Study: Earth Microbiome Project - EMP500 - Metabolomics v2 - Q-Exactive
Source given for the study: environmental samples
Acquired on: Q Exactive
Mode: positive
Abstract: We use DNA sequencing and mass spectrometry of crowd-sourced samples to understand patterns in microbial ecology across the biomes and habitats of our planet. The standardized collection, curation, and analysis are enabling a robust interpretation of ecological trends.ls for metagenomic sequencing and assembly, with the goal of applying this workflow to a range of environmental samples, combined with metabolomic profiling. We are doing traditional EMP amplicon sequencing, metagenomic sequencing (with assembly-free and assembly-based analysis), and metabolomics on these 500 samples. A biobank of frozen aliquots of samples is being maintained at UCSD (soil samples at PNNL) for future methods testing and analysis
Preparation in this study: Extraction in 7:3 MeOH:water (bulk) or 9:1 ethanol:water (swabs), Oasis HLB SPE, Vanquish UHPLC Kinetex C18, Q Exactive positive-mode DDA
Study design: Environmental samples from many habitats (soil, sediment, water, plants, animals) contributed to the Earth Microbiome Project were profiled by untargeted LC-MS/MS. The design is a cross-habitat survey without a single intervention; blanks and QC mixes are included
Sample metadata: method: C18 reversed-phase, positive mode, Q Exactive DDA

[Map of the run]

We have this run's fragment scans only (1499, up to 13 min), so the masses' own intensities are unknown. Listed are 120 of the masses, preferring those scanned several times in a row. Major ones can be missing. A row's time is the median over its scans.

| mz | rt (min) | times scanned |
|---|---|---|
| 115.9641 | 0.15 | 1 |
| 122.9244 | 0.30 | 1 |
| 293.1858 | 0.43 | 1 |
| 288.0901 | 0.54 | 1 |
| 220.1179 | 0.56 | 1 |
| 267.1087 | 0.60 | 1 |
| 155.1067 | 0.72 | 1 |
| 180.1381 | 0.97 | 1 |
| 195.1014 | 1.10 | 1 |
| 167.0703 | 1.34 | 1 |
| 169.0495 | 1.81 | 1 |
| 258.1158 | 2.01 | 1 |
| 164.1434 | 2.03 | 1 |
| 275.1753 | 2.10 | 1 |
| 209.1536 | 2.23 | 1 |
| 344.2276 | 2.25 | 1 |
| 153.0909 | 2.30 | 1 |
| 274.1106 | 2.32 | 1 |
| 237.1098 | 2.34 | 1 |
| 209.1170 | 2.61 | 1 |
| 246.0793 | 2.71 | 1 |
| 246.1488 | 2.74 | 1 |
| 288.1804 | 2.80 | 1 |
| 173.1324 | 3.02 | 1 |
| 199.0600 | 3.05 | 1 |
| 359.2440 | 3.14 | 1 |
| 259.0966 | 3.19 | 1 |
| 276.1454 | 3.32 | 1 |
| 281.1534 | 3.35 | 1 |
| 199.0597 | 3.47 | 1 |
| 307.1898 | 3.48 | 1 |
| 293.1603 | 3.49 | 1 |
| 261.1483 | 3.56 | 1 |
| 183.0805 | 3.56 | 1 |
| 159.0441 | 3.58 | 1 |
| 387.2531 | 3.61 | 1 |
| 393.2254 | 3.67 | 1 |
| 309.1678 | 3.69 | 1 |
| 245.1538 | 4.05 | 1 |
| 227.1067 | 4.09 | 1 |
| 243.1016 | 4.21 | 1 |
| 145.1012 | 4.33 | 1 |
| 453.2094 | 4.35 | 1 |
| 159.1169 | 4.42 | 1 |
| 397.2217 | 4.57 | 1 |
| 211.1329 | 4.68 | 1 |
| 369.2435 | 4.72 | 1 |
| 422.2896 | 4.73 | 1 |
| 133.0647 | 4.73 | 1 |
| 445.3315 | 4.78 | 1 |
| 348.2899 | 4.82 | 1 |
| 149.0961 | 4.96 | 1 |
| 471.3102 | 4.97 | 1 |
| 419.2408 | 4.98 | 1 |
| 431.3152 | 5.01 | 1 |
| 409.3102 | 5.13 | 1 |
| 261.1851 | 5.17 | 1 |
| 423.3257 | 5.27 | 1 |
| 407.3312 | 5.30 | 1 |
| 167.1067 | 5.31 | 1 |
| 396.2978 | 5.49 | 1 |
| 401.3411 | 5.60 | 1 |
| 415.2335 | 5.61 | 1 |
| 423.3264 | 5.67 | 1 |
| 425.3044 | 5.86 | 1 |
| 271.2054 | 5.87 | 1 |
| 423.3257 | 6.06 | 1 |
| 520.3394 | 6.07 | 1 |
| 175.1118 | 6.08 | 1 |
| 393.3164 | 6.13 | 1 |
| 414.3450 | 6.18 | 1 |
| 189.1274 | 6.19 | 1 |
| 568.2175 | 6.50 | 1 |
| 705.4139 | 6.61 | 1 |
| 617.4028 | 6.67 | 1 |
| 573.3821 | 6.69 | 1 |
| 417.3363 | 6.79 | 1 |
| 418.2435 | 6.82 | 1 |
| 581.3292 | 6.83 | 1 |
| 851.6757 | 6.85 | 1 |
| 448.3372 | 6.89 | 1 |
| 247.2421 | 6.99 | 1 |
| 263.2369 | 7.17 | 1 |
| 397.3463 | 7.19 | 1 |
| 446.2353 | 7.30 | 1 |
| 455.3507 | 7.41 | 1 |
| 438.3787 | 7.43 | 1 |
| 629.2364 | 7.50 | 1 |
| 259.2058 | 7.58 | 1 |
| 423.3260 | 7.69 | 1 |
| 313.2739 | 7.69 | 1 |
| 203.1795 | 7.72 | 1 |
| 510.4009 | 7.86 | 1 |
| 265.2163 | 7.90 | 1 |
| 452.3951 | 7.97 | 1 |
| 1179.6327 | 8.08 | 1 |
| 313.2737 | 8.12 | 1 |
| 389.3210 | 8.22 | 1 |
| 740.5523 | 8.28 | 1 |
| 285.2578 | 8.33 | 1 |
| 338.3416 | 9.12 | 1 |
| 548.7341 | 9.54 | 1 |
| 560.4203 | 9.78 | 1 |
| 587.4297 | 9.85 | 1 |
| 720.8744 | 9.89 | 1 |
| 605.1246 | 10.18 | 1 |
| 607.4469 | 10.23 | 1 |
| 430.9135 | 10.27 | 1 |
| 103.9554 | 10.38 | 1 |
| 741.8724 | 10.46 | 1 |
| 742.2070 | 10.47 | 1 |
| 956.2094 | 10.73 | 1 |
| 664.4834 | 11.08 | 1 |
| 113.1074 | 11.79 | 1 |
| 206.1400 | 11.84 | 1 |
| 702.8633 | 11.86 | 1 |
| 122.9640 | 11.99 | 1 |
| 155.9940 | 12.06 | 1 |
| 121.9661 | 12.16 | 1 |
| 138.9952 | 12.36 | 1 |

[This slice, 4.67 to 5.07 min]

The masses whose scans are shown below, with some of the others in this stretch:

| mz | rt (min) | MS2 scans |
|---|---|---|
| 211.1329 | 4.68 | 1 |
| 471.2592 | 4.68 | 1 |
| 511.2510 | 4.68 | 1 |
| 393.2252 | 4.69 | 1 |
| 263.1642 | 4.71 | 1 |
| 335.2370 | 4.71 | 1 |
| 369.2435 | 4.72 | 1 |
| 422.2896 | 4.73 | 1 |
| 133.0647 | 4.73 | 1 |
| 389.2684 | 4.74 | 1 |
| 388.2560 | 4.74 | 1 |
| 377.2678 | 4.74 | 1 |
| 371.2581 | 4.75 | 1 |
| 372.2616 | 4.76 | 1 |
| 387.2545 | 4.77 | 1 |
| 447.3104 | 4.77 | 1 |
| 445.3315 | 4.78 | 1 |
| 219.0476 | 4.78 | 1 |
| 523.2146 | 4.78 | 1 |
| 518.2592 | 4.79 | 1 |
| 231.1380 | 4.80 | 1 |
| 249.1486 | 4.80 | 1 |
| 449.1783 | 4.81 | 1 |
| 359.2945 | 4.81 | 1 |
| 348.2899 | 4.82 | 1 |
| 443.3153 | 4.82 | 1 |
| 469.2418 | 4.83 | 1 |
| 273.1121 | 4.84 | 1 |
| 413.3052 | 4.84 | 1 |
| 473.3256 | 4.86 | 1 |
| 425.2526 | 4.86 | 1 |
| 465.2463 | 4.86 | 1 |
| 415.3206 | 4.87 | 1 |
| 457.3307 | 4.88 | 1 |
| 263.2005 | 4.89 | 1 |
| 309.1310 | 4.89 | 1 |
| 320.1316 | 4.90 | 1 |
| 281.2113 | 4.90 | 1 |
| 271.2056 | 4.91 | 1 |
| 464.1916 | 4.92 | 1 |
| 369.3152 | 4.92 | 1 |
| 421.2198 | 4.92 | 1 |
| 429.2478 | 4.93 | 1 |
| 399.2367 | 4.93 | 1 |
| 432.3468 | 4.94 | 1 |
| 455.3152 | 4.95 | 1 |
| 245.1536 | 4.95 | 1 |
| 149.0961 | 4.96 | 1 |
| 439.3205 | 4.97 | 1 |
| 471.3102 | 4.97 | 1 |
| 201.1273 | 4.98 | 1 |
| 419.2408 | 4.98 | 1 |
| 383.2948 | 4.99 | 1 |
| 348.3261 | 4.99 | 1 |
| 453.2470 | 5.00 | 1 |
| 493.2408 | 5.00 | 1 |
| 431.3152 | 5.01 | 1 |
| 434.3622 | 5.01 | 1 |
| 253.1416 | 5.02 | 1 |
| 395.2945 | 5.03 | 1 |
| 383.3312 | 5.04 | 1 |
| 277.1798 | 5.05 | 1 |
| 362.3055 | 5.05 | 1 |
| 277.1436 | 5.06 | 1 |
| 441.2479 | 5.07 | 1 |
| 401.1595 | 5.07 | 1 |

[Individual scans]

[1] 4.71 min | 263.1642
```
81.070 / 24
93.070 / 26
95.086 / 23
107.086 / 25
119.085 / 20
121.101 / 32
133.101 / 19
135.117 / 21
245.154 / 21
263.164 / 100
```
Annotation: The ion is C16H23O3+.
Peak assignments: 81.070 C6H9+ (C10H14O3 lost); 93.070 C7H9+ (C9H14O3 lost); 95.086 C7H11+ (C9H12O3 lost); 107.086 C8H11+ (C8H12O3 lost); 119.085 C9H11+ (C7H12O3 lost); 245.154 C16H21O2+ (H2O lost); 263.164 C16H23O3+ precursor

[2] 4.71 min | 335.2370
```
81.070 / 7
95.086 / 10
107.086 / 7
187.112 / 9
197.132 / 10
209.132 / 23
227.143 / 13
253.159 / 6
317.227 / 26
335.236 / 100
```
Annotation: Ion formula probably C24H31O+. Possibly formed in the source.
Peak assignments: 81.070 C6H9+; 95.086 C7H11+; 107.086 C8H11+; 187.112 C13H15O+ (C11H16 lost); 197.132 C15H17+ (C9H14O lost); 209.132 C16H17+ (C8H14O lost); 227.143 C16H19O+ (C8H12 lost); 253.159 C18H21O+ (C6H10 lost); 317.227 C24H29+ (H2O lost); 335.236 C24H31O+ precursor

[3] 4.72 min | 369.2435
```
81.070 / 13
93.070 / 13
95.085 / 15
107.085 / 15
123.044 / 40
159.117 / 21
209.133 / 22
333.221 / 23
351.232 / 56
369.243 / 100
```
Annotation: The ion is C24H33O3+.
Peak assignments: 81.070 C6H9+; 93.070 C7H9+; 95.085 C7H11+; 107.085 C8H11+; 123.044 C7H7O2+; 159.117 C12H15+; 209.133 C16H17+ (C8H16O3 lost); 333.221 C24H29O+ (2 H2O lost); 351.232 C24H31O2+ (H2O lost); 369.243 C24H33O3+ precursor

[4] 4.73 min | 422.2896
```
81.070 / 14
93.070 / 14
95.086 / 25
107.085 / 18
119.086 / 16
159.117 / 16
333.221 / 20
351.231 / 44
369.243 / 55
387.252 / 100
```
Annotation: Likely formula C24H36O5 ([M+NH4]+, ion C24H40NO5+). Class: Steroids and steroid derivatives.
Peak assignments: 81.070 C6H9+; 93.070 C7H9+; 95.086 C7H11+; 107.085 C8H11+; 119.086 C9H11+; 159.117 C12H15+; 333.221 C24H29O+; 351.231 C24H31O2+; 369.243 C24H33O3+ (2 H2O + NH3 lost); 387.252 C24H35O4+ (H2O + NH3 lost)

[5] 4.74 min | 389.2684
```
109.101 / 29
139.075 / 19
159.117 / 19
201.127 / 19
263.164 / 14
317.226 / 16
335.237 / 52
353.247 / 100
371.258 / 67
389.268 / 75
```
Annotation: The ion is C24H37O4+. Class: Steroids and steroid derivatives.
Peak assignments: 109.101 C8H13+; 139.075 C8H11O2+; 159.117 C12H15+; 201.127 C14H17O+ (C10H20O3 lost); 263.164 C16H23O3+ (C8H14O lost); 317.226 C24H29+; 335.237 C24H31O+ (3 H2O lost); 353.247 C24H33O2+ (2 H2O lost); 371.258 C24H35O3+ (H2O lost); 389.268 C24H37O4+ precursor

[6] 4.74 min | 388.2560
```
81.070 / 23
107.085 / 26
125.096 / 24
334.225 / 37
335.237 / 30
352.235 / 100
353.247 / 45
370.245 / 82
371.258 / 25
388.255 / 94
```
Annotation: Losses from the precursor: H2O to 370.245, 2 H2O to 352.235, 3 H2O to 334.225. Small ions: 125.096 C8H13O+, 107.085 C8H11+, 81.070 C6H9+.

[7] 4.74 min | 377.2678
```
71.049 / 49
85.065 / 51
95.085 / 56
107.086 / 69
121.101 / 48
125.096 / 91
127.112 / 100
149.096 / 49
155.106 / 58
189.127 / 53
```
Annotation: The ion is C23H37O4+. This ion alone may not settle the call.
Peak assignments: 71.049 C4H7O+; 85.065 C5H9O+; 95.085 C7H11+; 107.086 C8H11+; 125.096 C8H13O+; 127.112 C8H15O+; 149.096 C10H13O+; 155.106 C9H15O2+; 189.127 C13H17O+ (C10H20O3 lost)

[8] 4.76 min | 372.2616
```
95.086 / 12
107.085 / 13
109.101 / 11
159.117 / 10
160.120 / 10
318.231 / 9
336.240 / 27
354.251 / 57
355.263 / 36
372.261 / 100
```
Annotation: The ion is C24H35O3+. What was isolated is the M+1 isotope of that ion.

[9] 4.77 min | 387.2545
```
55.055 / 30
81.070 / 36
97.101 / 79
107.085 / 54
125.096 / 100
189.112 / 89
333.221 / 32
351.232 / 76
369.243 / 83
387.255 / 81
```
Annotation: Ion formula probably C24H35O4+.
Peak assignments: 55.055 C4H7+; 81.070 C6H9+; 97.101 C7H13+; 107.085 C8H11+; 125.096 C8H13O+; 189.112 C9H17O4+ (C15H18 lost); 333.221 C24H29O+ (3 H2O lost); 351.232 C24H31O2+ (2 H2O lost); 369.243 C24H33O3+ (H2O lost); 387.255 C24H35O4+ precursor

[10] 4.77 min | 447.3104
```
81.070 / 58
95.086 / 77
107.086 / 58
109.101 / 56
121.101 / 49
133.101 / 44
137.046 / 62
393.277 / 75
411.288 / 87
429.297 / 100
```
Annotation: The ion is C27H43O5+. Class: Steroids and steroid derivatives.
Peak assignments: 81.070 C6H9+; 95.086 C7H11+; 107.086 C8H11+; 109.101 C8H13+

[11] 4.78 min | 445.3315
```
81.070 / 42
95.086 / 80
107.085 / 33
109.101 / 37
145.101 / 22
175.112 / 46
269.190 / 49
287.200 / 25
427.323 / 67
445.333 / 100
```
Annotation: The ion is C28H45O4+.
Peak assignments: 81.070 C6H9+; 95.086 C7H11+; 107.085 C8H11+; 109.101 C8H13+; 175.112 C12H15O+; 269.190 C19H25O+ (C9H20O3 lost); 287.200 C19H27O2+ (C9H18O2 lost); 445.333 C28H45O4+ precursor

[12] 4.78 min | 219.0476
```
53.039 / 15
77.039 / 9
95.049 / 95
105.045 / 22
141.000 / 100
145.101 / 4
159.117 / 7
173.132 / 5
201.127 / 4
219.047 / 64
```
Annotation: Diphenylsulfone, O=S(=O)(c1ccccc1)c1ccccc1; C12H10O2S, [M+H]+. No standard was run.
Chance of each structure for C12H10O2S [M+H]+: Diphenylsulfone, O=S(=O)(c1ccccc1)c1ccccc1: 0.92; none of these: 0.08
Peak assignments: 53.039 C4H5+ (C8H6O2S lost); 77.039 C6H5+ phenyl; 95.049 C6H7O+ (C6H4OS lost); 141.000 C6H5O2S+ (piece *S(=O)(=O)c1ccccc1); 219.047 C12H11O2S+ precursor

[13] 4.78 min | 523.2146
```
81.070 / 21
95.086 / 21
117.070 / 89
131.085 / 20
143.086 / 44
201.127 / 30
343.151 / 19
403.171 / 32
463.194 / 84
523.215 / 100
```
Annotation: Likely formula C24H36O11 ([M+Na]+, ion C24H36NaO11+).
Peak assignments: 81.070 C6H9+; 95.086 C7H11+; 117.070 C9H9+; 131.085 C10H11+; 143.086 C11H11+; 201.127 C14H17O+; 343.151 C18H24NaO5+ (C6H12O6 lost); 463.194 C22H32NaO9+ (C2H4O2 lost); 523.215 C24H36NaO11+ precursor

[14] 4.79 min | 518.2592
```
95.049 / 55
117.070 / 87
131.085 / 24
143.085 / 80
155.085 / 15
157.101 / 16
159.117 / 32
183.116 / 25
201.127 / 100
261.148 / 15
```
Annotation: Appears at about the same time as scan 13, and together they fit one molecule, C24H36O11, as [M+Na]+ there and [M+NH4]+ here. The ion is then C24H40NO11+.
Peak assignments: 95.049 C6H7O+; 117.070 C9H9+; 131.085 C10H11+; 143.085 C11H11+; 155.085 C12H11+; 157.101 C12H13+; 159.117 C12H15+; 183.116 C14H15+; 201.127 C14H17O+; 261.148 C16H21O3+

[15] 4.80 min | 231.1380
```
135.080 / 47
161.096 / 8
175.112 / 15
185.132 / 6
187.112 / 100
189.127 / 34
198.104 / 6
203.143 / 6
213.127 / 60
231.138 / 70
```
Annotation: The ion is C15H19O2+.
Peak assignments: 135.080 C9H11O+ (C6H8O lost); 161.096 C11H13O+ (C4H6O lost); 175.112 C12H15O+ (C3H4O lost); 185.132 C14H17+ (CH2O2 lost); 187.112 C13H15O+ (C2H4O lost); 189.127 C13H17O+ (C2H2O lost); 203.143 C14H19O+ (CO lost); 213.127 C15H17O+ (H2O lost); 231.138 C15H19O2+ precursor

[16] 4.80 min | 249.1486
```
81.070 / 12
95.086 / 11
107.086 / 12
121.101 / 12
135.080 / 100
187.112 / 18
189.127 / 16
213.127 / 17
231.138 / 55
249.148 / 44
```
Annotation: Likely formula C15H20O3 ([M+H]+, ion C15H21O3+). Class: Prenol lipids.
Peak assignments: 81.070 C6H9+ (C9H12O3 lost); 95.086 C7H11+ (C8H10O3 lost); 107.086 C8H11+ (C7H10O3 lost); 135.080 C9H11O+ (C6H10O2 lost); 187.112 C13H15O+ (C2H6O2 lost); 189.127 C13H17O+ (C2H4O2 lost); 213.127 C15H17O+ (2 H2O lost); 231.138 C15H19O2+ (H2O lost); 249.148 C15H21O3+ precursor

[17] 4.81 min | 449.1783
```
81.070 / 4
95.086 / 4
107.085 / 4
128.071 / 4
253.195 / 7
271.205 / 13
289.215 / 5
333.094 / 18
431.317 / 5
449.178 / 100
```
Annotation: Ion formula probably C21H30NaO9+.
Peak assignments: 81.070 C6H9+; 95.086 C7H11+; 107.085 C8H11+; 253.195 C19H25+ (C2H5NaO9 lost); 333.094 C15H18NaO7+ (C6H12O2 lost); 449.178 C21H30NaO9+ precursor

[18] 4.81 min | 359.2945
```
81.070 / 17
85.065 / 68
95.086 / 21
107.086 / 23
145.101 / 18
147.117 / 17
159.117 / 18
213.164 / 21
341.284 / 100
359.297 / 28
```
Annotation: The ion is C24H39O2+. Class: Steroids and steroid derivatives.
Peak assignments: 81.070 C6H9+; 85.065 C5H9O+; 95.086 C7H11+; 107.086 C8H11+; 159.117 C12H15+; 213.164 C16H21+ (C8H18O2 lost); 341.284 C24H37O+ (H2O lost); 359.297 C24H39O2+ precursor

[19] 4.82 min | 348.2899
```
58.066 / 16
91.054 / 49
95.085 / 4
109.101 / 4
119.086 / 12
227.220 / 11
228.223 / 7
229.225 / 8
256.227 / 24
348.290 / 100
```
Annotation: Likely formula C22H38NO2 ([M]+, ion C22H38NO2+).
Chance of each structure for C22H38NO2 [M]+: C[N+](C)(CCCCCCCCCCCCC(=O)O)Cc1ccccc1 (in silico): 0.19; none of these: 0.81
Peak assignments: 58.066 C3H8N+; 91.054 C7H7+; 95.085 C7H11+; 109.101 C8H13+; 119.086 C9H11+; 256.227 C15H30NO2+ (C7H8 lost); 348.290 C22H38NO2+ precursor

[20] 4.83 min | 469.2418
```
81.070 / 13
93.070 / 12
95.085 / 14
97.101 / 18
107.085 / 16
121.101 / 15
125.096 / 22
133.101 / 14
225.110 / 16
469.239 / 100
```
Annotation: Ion formula probably C22H38NaO9+.
Peak assignments: 81.070 C6H9+; 93.070 C7H9+; 95.085 C7H11+; 97.101 C7H13+; 107.085 C8H11+; 125.096 C8H13O+; 225.110 C10H18NaO4+; 469.239 C22H38NaO9+ precursor

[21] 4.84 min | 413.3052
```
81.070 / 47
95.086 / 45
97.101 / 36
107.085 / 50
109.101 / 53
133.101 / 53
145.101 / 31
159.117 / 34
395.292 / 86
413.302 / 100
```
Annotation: Small ions: 159.117 C12H15+, 109.101 C8H13+, 107.085 C8H11+, 97.101 C7H13+, 95.086 C7H11+, 81.070 C6H9+.

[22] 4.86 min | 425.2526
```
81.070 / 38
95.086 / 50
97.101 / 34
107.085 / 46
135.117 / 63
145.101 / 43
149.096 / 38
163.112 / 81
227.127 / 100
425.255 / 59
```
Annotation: Likely formula C23H36O7 ([M+H]+, ion C23H37O7+).
Peak assignments: 81.070 C6H9+; 95.086 C7H11+; 97.101 C7H13+; 107.085 C8H11+; 149.096 C10H13O+; 163.112 C11H15O+; 227.127 C12H19O4+ (C11H18O3 lost); 425.255 C23H37O7+ precursor

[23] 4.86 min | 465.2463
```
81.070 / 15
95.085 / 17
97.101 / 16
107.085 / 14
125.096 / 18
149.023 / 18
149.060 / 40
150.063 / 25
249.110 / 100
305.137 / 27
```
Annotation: Small ions: 125.096 C8H13O+, 107.085 C8H11+, 97.101 C7H13+, 95.085 C7H11+, 81.070 C6H9+. Formula candidates: C23H38NaO8+, score 0.18.

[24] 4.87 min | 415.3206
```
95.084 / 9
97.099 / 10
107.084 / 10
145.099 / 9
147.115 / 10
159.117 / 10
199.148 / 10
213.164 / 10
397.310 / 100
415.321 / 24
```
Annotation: Likely formula C27H46O5 ([M+H-2H2O]+, ion C27H43O3+). Class: Steroids and steroid derivatives.
Chance of each structure for C27H46O5 [M+H-2H2O]+: trihydroxycholestanoic acid, CC(CCCC(C)C1CCC2C3C(O)CC4CC(O)CCC4(C)C3CC(O)C12C)C(=O)O: 0.14; none of these: 0.86
Peak assignments: 159.117 C12H15+; 199.148 C15H19+; 213.164 C16H21+; 397.310 C27H41O2+ (H2O lost); 415.321 C27H43O3+ precursor

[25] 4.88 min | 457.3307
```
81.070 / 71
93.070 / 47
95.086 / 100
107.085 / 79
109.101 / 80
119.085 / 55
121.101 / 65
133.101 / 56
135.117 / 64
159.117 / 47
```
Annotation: Formula candidates: C29H45O4+, score 0.84. If C29H45O4+: assigned ions: 159.117 C12H15+, 119.085 C9H11+, 109.101 C8H13+, 107.085 C8H11+, 95.086 C7H11+, 93.070 C7H9+, 81.070 C6H9+.

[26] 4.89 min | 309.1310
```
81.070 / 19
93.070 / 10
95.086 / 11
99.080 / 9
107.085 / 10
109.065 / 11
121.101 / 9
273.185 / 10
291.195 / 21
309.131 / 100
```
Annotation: Ion formula probably C14H22NaO6+.
Peak assignments: 81.070 C6H9+; 93.070 C7H9+; 95.086 C7H11+; 99.080 C6H11O+; 107.085 C8H11+; 109.065 C7H9O+; 309.131 C14H22NaO6+ precursor

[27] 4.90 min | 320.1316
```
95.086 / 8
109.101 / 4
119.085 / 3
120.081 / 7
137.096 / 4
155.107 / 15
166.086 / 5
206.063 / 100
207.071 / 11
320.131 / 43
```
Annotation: Ion C17H22NO3S+; neutral C17H21NO3S, RDBE 8; structure open.
Peak assignments: 95.086 C7H11+; 120.081 C8H10N+; 137.096 C9H13O+ (C8H9NO2S lost); 155.107 C9H15O2+ (C8H7NOS lost); 166.086 C9H12NO2+ (C8H10OS lost); 206.063 C11H12NOS+ (C6H10O2 lost); 207.071 C11H13NOS+•; 320.131 C17H22NO3S+ precursor

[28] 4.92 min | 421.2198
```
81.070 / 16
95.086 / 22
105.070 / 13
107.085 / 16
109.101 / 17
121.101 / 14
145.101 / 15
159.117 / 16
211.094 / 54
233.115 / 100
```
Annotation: Small ions: 159.117 C12H15+, 109.101 C8H13+, 107.085 C8H11+, 105.070 C8H9+, 95.086 C7H11+, 81.070 C6H9+. Formula candidates: C21H34NaO7+, score 0.26.

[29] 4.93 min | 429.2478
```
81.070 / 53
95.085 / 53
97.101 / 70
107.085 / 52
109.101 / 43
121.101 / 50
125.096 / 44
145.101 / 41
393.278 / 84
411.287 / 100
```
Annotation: The ion is C22H37O8+. A better scan would help confirm this.
Peak assignments: 81.070 C6H9+; 95.085 C7H11+; 97.101 C7H13+; 107.085 C8H11+; 109.101 C8H13+; 125.096 C8H13O+

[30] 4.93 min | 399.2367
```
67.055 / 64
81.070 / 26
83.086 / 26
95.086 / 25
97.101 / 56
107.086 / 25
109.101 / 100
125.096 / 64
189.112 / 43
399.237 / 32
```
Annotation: Ion formula probably C21H35O7+. A better scan would help confirm this.
Peak assignments: 67.055 C5H7+; 81.070 C6H9+; 83.086 C6H11+; 95.086 C7H11+; 97.101 C7H13+; 107.086 C8H11+; 109.101 C8H13+; 125.096 C8H13O+; 189.112 C9H17O4+; 399.237 C21H35O7+ precursor

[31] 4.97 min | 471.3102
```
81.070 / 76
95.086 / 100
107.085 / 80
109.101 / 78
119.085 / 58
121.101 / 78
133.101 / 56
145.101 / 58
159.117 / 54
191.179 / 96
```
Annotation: Formula candidates: C29H43O5+, score 0.89. If C29H43O5+: assigned ions: 191.179 C14H23+, 159.117 C12H15+, 119.085 C9H11+, 109.101 C8H13+, 107.085 C8H11+, 95.086 C7H11+, 81.070 C6H9+.

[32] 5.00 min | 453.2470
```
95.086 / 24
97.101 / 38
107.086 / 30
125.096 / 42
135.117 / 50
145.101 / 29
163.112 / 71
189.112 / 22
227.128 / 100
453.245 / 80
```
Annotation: The ion at 227.128 would be the monomer if this is a proton-bound dimer. Small ions: 163.112 C11H15O+, 125.096 C8H13O+, 107.086 C8H11+, 97.101 C7H13+, 95.086 C7H11+. Formula candidates: C24H37O8+, score 0.18.

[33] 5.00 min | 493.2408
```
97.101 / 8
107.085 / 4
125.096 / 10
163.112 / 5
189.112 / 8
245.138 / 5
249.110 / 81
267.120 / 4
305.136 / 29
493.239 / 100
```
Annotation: Likely formula C24H38O9 ([M+Na]+, ion C24H38NaO9+).
Peak assignments: 97.101 C7H13+; 107.085 C8H11+; 125.096 C8H13O+; 163.112 C11H15O+; 189.112 C9H17O4+; 245.138 C12H21O5+; 249.110 C12H18NaO4+; 267.120 C12H20NaO5+; 305.136 C15H22NaO5+ (C9H16O4 lost); 493.239 C24H38NaO9+ precursor

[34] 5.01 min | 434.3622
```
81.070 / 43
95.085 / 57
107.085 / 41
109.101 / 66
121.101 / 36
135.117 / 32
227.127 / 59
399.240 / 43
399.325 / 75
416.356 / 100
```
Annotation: The ion is C27H48NO3+. Class: Steroids and steroid derivatives.
Peak assignments: 81.070 C6H9+; 95.085 C7H11+; 107.085 C8H11+; 109.101 C8H13+; 399.325 C27H43O2+ (H2O + NH3 lost)

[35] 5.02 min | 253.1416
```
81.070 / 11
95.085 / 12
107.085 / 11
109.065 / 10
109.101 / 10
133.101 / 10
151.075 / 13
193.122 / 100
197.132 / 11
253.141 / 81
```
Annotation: Ion formula probably C12H22NaO4+. A better scan would help confirm this.
Peak assignments: 81.070 C6H9+ (C6H13NaO4 lost); 95.085 C7H11+ (C5H11NaO4 lost); 107.085 C8H11+; 109.065 C7H9O+; 109.101 C8H13+ (C4H9NaO4 lost); 151.075 C9H11O2+; 193.122 C12H17O2+; 253.141 C12H22NaO4+ precursor

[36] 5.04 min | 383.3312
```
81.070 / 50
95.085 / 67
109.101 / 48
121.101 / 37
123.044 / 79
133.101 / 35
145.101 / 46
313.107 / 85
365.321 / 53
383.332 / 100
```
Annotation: The ion is C27H43O+. Class: Steroids and steroid derivatives.
Peak assignments: 81.070 C6H9+; 95.085 C7H11+; 109.101 C8H13+; 365.321 C27H41+ (H2O lost); 383.332 C27H43O+ precursor

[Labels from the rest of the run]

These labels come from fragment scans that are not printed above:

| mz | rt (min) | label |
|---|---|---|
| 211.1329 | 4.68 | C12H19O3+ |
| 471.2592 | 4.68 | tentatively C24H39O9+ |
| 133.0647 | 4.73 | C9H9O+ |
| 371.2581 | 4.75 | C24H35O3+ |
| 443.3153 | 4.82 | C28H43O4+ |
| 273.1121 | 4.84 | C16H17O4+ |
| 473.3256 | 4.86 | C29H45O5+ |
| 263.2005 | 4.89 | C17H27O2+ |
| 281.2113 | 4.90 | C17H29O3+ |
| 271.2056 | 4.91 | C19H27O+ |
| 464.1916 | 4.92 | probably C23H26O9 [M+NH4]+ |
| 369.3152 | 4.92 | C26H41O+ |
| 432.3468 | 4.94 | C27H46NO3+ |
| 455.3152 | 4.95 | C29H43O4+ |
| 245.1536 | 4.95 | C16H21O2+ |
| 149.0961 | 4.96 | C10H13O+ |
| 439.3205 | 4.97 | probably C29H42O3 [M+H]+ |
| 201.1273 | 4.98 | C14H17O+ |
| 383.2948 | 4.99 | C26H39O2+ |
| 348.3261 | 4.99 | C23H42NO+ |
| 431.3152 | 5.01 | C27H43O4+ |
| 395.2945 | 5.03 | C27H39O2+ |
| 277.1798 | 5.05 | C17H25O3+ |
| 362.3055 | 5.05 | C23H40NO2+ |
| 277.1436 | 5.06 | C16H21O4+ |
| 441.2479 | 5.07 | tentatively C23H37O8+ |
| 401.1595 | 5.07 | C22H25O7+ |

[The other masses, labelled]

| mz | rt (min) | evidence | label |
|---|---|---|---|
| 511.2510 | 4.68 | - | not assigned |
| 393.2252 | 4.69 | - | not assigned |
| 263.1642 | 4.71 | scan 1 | C16H23O3+ |
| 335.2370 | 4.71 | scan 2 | tentatively C24H31O+ |
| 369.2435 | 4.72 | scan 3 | C24H33O3+ |
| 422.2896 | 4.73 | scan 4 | probably C24H36O5 [M+NH4]+ |
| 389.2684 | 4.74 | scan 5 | C24H37O4+ |
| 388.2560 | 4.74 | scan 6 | not assigned |
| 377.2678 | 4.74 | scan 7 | probably C23H37O4+ |
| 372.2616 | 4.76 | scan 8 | perhaps an isotope peak of C24H35O3+ |
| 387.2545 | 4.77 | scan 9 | tentatively C24H35O4+ |
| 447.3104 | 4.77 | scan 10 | C27H43O5+ |
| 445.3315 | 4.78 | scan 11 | C28H45O4+ |
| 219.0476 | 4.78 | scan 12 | Diphenylsulfone, C12H10O2S [M+H]+, usually a lab contaminant |
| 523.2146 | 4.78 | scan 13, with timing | probably [M+Na]+ of the molecule that gives 518.2592 (C24H36O11) |
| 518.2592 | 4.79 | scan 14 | probably C24H36O11 [M+NH4]+ |
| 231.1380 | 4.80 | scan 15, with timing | probably [M+H-H2O]+ of the molecule that gives 249.1486 (C15H20O3) |
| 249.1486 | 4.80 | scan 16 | probably C15H20O3 [M+H]+ |
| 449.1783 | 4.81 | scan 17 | tentatively C21H30NaO9+ |
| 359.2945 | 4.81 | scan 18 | C24H39O2+ |
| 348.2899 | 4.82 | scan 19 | probably C22H38NO2 [M]+ |
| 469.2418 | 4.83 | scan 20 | tentatively C22H38NaO9+ |
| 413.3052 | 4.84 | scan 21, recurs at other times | not assigned (perhaps background, or a peak's tail) |
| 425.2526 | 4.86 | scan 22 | probably C23H36O7 [M+H]+ |
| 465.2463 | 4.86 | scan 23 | not assigned |
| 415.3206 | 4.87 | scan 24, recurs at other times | probably C27H46O5 [M+H-2H2O]+ (perhaps background, or a peak's tail) |
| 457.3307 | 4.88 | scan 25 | not assigned |
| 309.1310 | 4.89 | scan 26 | tentatively C14H22NaO6+ |
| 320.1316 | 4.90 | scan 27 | C17H22NO3S+ |
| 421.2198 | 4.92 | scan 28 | not assigned |
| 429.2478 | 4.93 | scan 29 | probably C22H37O8+ |
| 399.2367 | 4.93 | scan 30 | tentatively C21H35O7+ |
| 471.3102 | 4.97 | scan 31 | not assigned |
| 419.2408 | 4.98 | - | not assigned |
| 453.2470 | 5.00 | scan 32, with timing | probably [M+H-H2O]+ of the molecule that gives 493.2408 (C24H38O9) |
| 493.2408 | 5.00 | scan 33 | probably C24H38O9 [M+Na]+ |
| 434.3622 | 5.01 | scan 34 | C27H48NO3+ |
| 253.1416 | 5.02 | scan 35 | tentatively C12H22NaO4+ |
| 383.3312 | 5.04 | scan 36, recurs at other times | C27H43O+ (perhaps background, or a peak's tail) |

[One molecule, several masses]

- At 4.79 min, 2 masses probably come from one molecule, C24H36O11: 518.2592 [M+NH4]+ and 523.2146 [M+Na]+.
- At 4.80 min, 2 masses probably come from one molecule, C15H20O3: 249.1486 [M+H]+ and 231.1380 [M+H-H2O]+.
- At 5.00 min, 2 masses probably come from one molecule, C24H38O9: 493.2408 [M+Na]+ and 453.2470 [M+H-H2O]+.